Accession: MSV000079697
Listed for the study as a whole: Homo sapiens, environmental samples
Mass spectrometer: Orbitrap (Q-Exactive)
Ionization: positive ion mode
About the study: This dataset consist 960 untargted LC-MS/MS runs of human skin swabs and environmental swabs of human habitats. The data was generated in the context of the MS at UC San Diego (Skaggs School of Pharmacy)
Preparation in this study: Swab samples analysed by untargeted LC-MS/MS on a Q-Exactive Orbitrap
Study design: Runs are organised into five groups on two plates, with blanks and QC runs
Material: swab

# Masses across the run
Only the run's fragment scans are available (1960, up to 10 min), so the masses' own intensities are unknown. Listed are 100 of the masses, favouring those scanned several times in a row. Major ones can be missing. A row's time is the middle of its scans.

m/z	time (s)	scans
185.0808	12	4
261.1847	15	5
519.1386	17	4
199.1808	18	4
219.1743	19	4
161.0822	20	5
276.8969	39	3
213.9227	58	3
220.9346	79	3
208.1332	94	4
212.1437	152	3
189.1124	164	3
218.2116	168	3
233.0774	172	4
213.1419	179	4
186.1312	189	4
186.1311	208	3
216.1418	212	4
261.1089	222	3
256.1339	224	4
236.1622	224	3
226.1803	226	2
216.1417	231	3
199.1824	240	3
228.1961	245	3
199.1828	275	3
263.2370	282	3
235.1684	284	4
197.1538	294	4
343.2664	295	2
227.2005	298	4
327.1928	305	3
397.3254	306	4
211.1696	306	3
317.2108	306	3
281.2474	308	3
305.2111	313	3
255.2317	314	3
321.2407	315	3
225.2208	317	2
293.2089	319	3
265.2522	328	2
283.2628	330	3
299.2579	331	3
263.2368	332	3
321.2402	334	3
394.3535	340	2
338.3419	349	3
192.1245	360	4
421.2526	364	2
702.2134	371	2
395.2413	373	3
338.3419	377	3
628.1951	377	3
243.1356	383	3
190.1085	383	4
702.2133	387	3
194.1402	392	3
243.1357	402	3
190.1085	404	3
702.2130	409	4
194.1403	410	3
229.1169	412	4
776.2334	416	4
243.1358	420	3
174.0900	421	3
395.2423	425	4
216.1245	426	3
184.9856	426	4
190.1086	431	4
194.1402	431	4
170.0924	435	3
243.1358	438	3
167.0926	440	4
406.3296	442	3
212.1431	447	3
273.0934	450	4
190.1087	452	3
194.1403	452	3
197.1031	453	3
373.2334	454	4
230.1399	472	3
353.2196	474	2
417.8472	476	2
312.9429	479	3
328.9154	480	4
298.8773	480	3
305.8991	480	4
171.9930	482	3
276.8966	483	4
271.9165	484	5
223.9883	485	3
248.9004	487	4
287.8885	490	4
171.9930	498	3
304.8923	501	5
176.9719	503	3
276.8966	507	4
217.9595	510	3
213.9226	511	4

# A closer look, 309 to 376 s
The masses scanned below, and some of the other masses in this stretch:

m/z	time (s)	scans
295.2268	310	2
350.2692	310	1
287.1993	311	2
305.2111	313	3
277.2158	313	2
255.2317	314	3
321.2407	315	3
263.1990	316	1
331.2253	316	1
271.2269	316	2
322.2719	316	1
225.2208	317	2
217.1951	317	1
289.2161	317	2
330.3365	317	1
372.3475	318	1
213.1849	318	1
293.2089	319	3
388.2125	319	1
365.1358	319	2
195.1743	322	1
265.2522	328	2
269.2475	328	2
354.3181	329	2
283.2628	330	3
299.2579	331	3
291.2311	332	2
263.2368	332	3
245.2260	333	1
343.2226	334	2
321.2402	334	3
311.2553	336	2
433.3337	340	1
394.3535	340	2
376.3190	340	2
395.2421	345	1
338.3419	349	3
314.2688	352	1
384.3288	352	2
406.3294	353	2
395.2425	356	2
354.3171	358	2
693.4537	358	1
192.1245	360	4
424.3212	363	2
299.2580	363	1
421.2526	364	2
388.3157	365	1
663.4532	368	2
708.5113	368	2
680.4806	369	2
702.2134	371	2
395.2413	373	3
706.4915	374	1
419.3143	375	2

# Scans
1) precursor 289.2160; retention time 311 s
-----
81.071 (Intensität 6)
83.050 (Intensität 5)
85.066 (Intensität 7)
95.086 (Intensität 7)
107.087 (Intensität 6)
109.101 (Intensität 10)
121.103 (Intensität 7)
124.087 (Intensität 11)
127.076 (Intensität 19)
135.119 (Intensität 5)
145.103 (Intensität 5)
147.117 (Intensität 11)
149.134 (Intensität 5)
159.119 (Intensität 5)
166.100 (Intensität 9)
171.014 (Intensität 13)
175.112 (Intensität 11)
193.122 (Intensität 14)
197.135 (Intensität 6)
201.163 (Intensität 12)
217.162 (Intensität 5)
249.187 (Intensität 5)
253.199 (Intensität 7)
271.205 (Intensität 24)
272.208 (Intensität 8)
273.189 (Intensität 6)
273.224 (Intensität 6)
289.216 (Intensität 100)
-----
Best ion formula, uncertain: C19H29O2+.

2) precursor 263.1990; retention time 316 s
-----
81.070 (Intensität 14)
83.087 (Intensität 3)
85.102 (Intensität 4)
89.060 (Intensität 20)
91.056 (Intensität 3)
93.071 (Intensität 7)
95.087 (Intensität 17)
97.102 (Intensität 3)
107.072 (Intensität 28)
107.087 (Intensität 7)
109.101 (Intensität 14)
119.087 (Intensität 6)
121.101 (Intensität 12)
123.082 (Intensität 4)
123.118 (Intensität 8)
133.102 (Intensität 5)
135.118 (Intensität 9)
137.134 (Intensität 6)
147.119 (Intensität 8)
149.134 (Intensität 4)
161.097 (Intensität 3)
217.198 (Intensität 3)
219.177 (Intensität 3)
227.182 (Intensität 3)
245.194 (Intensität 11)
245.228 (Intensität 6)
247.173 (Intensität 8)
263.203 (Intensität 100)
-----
Small ions: 121.101 C9H13+, 109.101 C8H13+, 89.060 C4H9O2+, 81.070 C6H9+. Possible markers: 89.060 (polyethylene glycol unit).

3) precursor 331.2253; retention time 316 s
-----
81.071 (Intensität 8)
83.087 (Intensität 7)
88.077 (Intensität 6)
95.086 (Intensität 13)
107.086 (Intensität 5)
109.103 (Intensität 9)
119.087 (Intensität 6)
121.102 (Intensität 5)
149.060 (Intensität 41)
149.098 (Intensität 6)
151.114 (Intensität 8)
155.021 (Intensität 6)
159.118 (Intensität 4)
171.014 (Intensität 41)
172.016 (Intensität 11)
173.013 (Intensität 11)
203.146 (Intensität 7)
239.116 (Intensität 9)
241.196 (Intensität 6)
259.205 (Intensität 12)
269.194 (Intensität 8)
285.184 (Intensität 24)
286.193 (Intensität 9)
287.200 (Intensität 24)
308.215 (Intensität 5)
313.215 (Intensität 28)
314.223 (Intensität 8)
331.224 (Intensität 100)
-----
Best ion formula, uncertain: C19H32NaO3+. This ion alone may not settle the call.

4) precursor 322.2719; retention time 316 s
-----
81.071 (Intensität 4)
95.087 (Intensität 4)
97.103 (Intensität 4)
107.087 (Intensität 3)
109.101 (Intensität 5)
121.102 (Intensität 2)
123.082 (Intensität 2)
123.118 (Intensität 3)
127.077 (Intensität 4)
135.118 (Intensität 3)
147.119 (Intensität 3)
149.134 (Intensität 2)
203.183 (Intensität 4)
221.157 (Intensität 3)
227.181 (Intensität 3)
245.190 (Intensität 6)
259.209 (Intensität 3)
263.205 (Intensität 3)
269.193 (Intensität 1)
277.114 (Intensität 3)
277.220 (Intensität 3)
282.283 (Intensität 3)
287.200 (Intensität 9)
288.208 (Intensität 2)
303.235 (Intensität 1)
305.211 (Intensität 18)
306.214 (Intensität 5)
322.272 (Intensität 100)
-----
The ion is C18H37NNaO2+. This ion alone may not settle the call.

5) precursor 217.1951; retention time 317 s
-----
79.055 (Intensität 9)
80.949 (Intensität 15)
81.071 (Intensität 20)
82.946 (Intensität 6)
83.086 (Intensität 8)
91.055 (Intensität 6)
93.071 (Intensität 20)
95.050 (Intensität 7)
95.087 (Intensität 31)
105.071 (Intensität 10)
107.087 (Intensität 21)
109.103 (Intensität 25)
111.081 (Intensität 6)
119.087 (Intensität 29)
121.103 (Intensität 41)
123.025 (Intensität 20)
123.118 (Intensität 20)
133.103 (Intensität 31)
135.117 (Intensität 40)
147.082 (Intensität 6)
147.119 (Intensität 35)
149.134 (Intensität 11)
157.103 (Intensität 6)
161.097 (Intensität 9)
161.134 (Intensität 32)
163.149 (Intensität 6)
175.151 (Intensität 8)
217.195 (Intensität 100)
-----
The ion is C16H25+. A better scan would help confirm this.

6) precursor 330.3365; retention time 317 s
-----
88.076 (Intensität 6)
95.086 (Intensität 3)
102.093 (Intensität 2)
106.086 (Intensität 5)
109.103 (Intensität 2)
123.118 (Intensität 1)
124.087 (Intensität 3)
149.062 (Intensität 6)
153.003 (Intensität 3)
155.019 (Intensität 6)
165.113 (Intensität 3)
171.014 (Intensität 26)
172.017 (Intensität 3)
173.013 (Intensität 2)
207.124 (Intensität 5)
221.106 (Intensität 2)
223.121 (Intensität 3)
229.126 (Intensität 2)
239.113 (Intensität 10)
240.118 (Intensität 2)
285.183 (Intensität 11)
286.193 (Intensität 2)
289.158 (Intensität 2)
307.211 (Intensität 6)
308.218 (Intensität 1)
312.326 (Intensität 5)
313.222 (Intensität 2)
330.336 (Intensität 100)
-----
Best ion formula, uncertain: C20H44NO2+.

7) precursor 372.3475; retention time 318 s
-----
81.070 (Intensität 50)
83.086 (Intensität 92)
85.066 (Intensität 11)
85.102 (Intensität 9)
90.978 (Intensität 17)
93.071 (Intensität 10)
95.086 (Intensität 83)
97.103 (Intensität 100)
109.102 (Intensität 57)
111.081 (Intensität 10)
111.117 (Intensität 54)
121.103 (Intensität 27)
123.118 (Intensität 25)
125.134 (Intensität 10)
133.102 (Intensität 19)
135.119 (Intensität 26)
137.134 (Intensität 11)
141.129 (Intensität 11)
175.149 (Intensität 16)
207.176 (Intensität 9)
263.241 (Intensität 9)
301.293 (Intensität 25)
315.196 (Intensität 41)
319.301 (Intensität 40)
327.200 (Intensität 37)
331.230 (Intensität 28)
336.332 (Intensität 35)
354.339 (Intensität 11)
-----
Best ion formula, uncertain: C22H46NO3+.
Peak formulas, by exact mass:
- 319.301 = C22H39O+ loss of 2 H2O + NH3
- 175.149 = C13H19+
- 137.134 = C10H17+
- 133.102 = C10H13+
- 125.134 = C9H17+
- 111.117 = C8H15+
- 111.081 = C7H11O+
- 109.102 = C8H13+
- 95.086 = C7H11+
- 93.071 = C7H9+
- 85.102 = C6H13+
- 83.086 = C6H11+
- 81.070 = C6H9+

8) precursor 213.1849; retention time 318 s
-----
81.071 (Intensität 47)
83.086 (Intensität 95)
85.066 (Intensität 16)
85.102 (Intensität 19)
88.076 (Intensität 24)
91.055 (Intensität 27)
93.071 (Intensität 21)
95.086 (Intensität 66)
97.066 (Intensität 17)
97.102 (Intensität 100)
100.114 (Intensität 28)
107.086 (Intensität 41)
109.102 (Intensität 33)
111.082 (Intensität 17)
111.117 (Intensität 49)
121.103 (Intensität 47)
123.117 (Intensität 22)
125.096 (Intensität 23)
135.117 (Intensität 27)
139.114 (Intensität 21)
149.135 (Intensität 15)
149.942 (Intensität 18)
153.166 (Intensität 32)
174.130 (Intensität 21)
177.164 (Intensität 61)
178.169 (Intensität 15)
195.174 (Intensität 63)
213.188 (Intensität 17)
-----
Tentatively delta-Tridecalactone, CCCCCCCCC1CCCC(=O)O1 or a related isomer (C13H24O2, [M+H]+).
Peak formulas, by exact mass:
- 213.188 = C13H25O2+ precursor
- 195.174 = C13H23O+ loss of H2O
- 177.164 = C13H21+ loss of 2 H2O
- 135.117 = C10H15+
- 125.096 = C8H13O+ loss of C5H12O
- 123.117 = C9H15+ loss of C4H10O2
- 111.117 = C8H15+
- 109.102 = C8H13+
- 107.086 = C8H11+
- 97.102 = C7H13+
- 95.086 = C7H11+
- 91.055 = C7H7+
- 83.086 = C6H11+
- 81.071 = C6H9+

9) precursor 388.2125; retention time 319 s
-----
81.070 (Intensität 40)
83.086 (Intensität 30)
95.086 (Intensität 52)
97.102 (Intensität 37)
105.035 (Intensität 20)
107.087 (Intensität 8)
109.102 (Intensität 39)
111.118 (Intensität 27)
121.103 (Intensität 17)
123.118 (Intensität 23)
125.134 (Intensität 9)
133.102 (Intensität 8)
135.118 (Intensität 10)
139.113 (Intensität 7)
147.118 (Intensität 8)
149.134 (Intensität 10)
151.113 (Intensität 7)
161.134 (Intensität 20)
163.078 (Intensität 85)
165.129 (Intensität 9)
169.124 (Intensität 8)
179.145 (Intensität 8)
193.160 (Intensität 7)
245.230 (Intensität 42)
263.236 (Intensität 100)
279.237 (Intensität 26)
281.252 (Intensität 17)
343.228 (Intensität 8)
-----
The ion is C22H30NO5+. A better scan would help confirm this. Some main peaks are unassigned, so the spectrum may be mixed.

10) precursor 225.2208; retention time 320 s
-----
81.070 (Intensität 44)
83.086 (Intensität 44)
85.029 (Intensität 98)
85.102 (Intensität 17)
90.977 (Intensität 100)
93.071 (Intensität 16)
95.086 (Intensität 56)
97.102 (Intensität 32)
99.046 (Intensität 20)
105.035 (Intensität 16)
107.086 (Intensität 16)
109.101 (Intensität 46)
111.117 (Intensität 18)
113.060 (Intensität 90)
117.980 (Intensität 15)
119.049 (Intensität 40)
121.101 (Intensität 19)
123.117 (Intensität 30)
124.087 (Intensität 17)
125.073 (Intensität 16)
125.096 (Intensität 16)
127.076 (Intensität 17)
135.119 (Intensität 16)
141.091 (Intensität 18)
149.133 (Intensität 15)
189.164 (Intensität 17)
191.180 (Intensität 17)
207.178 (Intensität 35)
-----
Ion C15H29O+, likely [M+H]+ of C15H28O; structure open.

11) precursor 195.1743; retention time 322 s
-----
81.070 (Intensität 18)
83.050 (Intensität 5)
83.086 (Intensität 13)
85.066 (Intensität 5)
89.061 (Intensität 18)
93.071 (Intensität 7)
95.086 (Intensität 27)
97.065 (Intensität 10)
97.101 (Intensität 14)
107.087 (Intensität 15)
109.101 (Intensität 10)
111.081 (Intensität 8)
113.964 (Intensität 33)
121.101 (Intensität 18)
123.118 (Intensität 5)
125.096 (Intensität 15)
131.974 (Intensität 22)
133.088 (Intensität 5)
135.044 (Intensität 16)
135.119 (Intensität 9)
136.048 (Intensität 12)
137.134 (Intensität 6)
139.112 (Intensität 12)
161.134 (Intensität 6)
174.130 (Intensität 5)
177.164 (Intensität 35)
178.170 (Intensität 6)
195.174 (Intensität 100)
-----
Comes out with scan 8, and the two masses fit one molecule, C13H24O2, as [M+H]+ there and [M+H-H2O]+ here. Tentatively the lipid FA 13:1 (C13H24O2, [M+H-H2O]+).

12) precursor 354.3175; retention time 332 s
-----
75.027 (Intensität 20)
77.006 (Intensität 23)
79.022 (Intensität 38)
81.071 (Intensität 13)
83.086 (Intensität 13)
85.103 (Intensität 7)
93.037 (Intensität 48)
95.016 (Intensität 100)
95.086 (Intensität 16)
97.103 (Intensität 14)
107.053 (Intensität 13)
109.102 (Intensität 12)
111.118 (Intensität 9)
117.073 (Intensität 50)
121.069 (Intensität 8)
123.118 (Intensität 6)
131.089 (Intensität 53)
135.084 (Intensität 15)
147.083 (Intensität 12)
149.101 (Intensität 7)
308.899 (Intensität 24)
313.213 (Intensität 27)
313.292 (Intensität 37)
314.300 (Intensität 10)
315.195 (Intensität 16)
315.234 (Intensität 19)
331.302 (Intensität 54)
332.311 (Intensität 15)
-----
Small ions: 109.102 C8H13+, 95.086 C7H11+, 83.086 C6H11+, 81.071 C6H9+.

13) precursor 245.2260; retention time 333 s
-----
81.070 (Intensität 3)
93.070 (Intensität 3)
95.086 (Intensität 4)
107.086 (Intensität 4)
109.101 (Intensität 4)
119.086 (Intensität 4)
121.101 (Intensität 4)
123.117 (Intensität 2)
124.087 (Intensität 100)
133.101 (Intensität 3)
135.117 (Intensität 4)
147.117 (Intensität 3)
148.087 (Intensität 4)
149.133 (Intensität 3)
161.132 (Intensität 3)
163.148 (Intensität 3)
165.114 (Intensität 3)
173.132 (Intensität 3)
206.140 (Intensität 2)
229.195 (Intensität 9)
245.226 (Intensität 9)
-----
The ion is C18H29+. Some main peaks are unassigned, so the spectrum may be mixed.

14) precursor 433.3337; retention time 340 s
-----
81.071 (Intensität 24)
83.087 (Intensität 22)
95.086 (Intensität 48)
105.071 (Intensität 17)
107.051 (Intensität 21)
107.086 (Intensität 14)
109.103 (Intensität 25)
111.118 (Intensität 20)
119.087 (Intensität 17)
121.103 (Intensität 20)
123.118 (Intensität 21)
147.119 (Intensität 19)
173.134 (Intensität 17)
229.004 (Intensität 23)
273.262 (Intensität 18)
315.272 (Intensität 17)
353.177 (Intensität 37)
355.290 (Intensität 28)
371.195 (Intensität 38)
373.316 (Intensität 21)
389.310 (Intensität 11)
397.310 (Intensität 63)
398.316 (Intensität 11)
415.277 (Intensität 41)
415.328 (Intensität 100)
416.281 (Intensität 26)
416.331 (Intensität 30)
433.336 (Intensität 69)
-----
Small ions: 105.071 C8H9+, 95.086 C7H11+.

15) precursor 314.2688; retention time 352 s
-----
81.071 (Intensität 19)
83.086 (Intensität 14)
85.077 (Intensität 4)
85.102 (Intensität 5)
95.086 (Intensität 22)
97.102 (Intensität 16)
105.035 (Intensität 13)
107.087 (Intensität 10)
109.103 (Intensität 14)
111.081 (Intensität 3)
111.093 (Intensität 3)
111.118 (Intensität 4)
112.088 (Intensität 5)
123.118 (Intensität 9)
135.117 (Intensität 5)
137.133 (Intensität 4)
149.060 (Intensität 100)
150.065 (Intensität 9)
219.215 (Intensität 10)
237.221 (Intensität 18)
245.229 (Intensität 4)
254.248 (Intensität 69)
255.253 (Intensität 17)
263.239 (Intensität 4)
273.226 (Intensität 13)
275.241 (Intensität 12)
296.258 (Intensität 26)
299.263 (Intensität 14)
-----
The ion is C18H36NO3+.

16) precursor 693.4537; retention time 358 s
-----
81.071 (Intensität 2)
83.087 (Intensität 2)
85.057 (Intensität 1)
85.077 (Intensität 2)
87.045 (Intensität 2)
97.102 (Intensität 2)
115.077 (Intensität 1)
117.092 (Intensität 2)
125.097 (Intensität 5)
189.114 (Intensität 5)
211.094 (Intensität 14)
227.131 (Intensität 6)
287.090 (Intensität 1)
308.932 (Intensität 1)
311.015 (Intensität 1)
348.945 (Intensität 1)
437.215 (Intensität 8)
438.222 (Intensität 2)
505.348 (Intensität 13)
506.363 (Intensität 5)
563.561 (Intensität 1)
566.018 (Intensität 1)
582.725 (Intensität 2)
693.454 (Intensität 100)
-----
The ion is C37H66NaO10+. This ion alone may not settle the call.

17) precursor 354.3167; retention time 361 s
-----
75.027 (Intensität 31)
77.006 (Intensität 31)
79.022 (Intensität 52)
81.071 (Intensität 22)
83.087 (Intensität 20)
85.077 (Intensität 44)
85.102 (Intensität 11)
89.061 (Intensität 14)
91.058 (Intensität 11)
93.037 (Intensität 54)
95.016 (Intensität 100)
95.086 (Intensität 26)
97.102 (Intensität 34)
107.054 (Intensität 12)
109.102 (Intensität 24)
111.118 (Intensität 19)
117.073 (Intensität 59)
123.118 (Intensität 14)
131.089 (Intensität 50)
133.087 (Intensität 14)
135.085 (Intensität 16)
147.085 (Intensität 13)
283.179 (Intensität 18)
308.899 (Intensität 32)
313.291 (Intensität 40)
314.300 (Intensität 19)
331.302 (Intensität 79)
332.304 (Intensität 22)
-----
Small ions: 109.102 C8H13+, 97.102 C7H13+, 95.086 C7H11+, 85.077 C4H9N2+.

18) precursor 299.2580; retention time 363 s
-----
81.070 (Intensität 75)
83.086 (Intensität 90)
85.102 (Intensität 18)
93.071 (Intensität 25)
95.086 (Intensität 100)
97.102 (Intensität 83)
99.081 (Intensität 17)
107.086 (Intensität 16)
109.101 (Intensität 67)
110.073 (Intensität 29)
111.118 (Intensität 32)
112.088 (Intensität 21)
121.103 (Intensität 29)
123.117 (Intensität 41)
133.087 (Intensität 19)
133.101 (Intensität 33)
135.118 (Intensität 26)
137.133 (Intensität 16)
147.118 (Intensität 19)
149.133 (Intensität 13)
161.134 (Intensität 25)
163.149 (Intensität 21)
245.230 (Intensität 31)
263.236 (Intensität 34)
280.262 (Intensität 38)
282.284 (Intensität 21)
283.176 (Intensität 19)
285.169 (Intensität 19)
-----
Ion C18H35O3+, likely [M+H]+ of C18H34O3; structure open.
Chance of each structure for C18H34O3 [M+H]+:
- FA 18:1+1O, CCCCCCCCC1OC1CCCCCCCC(=O)O (0.30)
- 10-Oxooctadecanoic acid, CCCCCCCCC(=O)CCCCCCCCC(=O)O (0.05)
- 12-Oxooctadecanoic acid, CCCCCCC(=O)CCCCCCCCCCC(=O)O (0.04)
- other (0.61)
Peak formulas, by exact mass:
- 163.149 = C12H19+
- 149.133 = C11H17+
- 147.118 = C11H15+
- 137.133 = C10H17+
- 133.101 = C10H13+
- 123.117 = C9H15+
- 109.101 = C8H13+
- 107.086 = C8H11+
- 99.081 = C6H11O+
- 97.102 = C7H13+
- 95.086 = C7H11+
- 85.102 = C6H13+
- 83.086 = C6H11+
- 81.070 = C6H9+

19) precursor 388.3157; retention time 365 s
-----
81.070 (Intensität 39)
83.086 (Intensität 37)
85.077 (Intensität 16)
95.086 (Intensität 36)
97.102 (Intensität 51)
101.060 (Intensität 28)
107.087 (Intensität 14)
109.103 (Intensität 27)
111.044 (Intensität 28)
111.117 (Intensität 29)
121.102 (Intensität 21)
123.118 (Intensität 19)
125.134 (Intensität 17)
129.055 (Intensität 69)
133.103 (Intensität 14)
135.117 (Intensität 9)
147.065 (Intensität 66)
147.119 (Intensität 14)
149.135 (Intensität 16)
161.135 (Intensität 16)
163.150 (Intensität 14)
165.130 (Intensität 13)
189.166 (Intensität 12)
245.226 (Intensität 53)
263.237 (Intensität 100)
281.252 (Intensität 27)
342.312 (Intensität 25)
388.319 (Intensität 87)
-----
Mass differences fit CH2O2 to 342.312. Small ions: 135.117 C10H15+, 129.055 C6H9O3+, 121.102 C9H13+, 111.117 C8H15+, 111.044 C6H7O2+, 101.060 C5H9O2+, 97.102 C7H13+, 95.086 C7H11+, 83.086 C6H11+, 81.070 C6H9+.

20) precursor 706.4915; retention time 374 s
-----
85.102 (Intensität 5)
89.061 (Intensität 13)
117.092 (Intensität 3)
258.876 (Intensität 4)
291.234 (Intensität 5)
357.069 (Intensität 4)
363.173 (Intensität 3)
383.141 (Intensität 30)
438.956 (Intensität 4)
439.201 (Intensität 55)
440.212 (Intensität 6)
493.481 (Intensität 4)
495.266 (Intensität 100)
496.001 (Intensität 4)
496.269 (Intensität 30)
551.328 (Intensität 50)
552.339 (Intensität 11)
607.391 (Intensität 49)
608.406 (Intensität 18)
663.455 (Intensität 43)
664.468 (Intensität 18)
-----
Candidate ion formulas, none certain: C37H74NO7P2+ 0.15.

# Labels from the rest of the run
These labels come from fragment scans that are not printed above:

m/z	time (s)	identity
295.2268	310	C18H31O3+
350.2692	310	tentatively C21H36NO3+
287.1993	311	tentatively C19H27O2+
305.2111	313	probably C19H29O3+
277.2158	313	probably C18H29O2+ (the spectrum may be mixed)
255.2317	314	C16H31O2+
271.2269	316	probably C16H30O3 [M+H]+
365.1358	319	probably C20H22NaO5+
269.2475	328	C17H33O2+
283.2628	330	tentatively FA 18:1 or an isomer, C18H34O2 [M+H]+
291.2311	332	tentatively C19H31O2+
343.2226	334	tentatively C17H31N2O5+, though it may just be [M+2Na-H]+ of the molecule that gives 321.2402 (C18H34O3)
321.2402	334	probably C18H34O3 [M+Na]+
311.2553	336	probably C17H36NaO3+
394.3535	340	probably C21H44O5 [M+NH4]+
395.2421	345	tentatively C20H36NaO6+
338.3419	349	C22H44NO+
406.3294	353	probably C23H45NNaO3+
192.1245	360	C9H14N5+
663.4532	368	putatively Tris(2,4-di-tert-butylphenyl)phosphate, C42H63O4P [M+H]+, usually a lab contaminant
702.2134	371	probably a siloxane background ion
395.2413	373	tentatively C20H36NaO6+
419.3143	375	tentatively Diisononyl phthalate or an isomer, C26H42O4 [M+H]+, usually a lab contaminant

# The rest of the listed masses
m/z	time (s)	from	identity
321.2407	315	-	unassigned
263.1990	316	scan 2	unassigned
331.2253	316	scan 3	tentatively C19H32NaO3+
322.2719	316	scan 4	probably C18H37NNaO2+
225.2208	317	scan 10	probably C15H28O [M+H]+
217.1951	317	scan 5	probably C16H25+
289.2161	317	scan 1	tentatively C19H29O2+
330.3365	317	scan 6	tentatively C20H44NO2+
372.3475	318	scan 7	tentatively C22H46NO3+
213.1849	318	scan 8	tentatively delta-Tridecalactone or an isomer, C13H24O2 [M+H]+
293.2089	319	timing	probably [M+Na]+ of the molecule that gives 271.2269 (C16H30O3)
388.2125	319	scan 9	probably C22H30NO5+ (the spectrum may be mixed)
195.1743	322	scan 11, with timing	probably [M+H-H2O]+ of the molecule that gives 213.1849 (tentatively delta-Tridecalactone or an isomer)
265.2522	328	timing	probably [M+H-H2O]+ of the molecule that gives 283.2628 (tentatively FA 18:1 or an isomer)
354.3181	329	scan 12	unassigned
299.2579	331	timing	probably [M+H]+ of the molecule that gives 321.2402 (C18H34O3)
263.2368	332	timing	probably [M+H-2H2O]+ of the molecule that gives 321.2402 (C18H34O3)
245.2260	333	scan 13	probably C18H29+ (the spectrum may be mixed)
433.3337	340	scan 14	unassigned
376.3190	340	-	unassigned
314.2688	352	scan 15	probably C18H36NO3+
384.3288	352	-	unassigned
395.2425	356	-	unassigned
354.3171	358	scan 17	unassigned
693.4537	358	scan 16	probably C37H66NaO10+
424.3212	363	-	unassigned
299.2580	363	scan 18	probably C18H34O3 [M+H]+
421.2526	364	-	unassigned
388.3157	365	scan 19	unassigned
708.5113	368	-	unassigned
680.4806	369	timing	probably [M+NH4]+ of the molecule that gives 663.4532 (putatively Tris(2,4-di-tert-butylphenyl)phosphate), usually a lab contaminant
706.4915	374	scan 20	unassigned

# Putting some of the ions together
- At 316 s, 2 masses probably come from one molecule, C16H30O3: 271.2269 [M+H]+ and 293.2089 [M+Na]+.
- At 318 s, 2 masses probably come from one molecule, tentatively delta-Tridecalactone or an isomer (C13H24O2): 213.1849 [M+H]+ and 195.1743 [M+H-H2O]+.
- At 330 s, 2 masses probably come from one molecule, tentatively FA 18:1 or an isomer (C18H34O2): 283.2628 [M+H]+ and 265.2522 [M+H-H2O]+.
- At 334 s, 3 masses probably come from one molecule, C18H34O3: 321.2402 [M+Na]+, 299.2579 [M+H]+ and 263.2368 [M+H-2H2O]+.
- At 368 s, 2 masses probably come from one molecule, putatively Tris(2,4-di-tert-butylphenyl)phosphate (C42H63O4P), usually a lab contaminant: 663.4532 [M+H]+ and 680.4806 [M+NH4]+.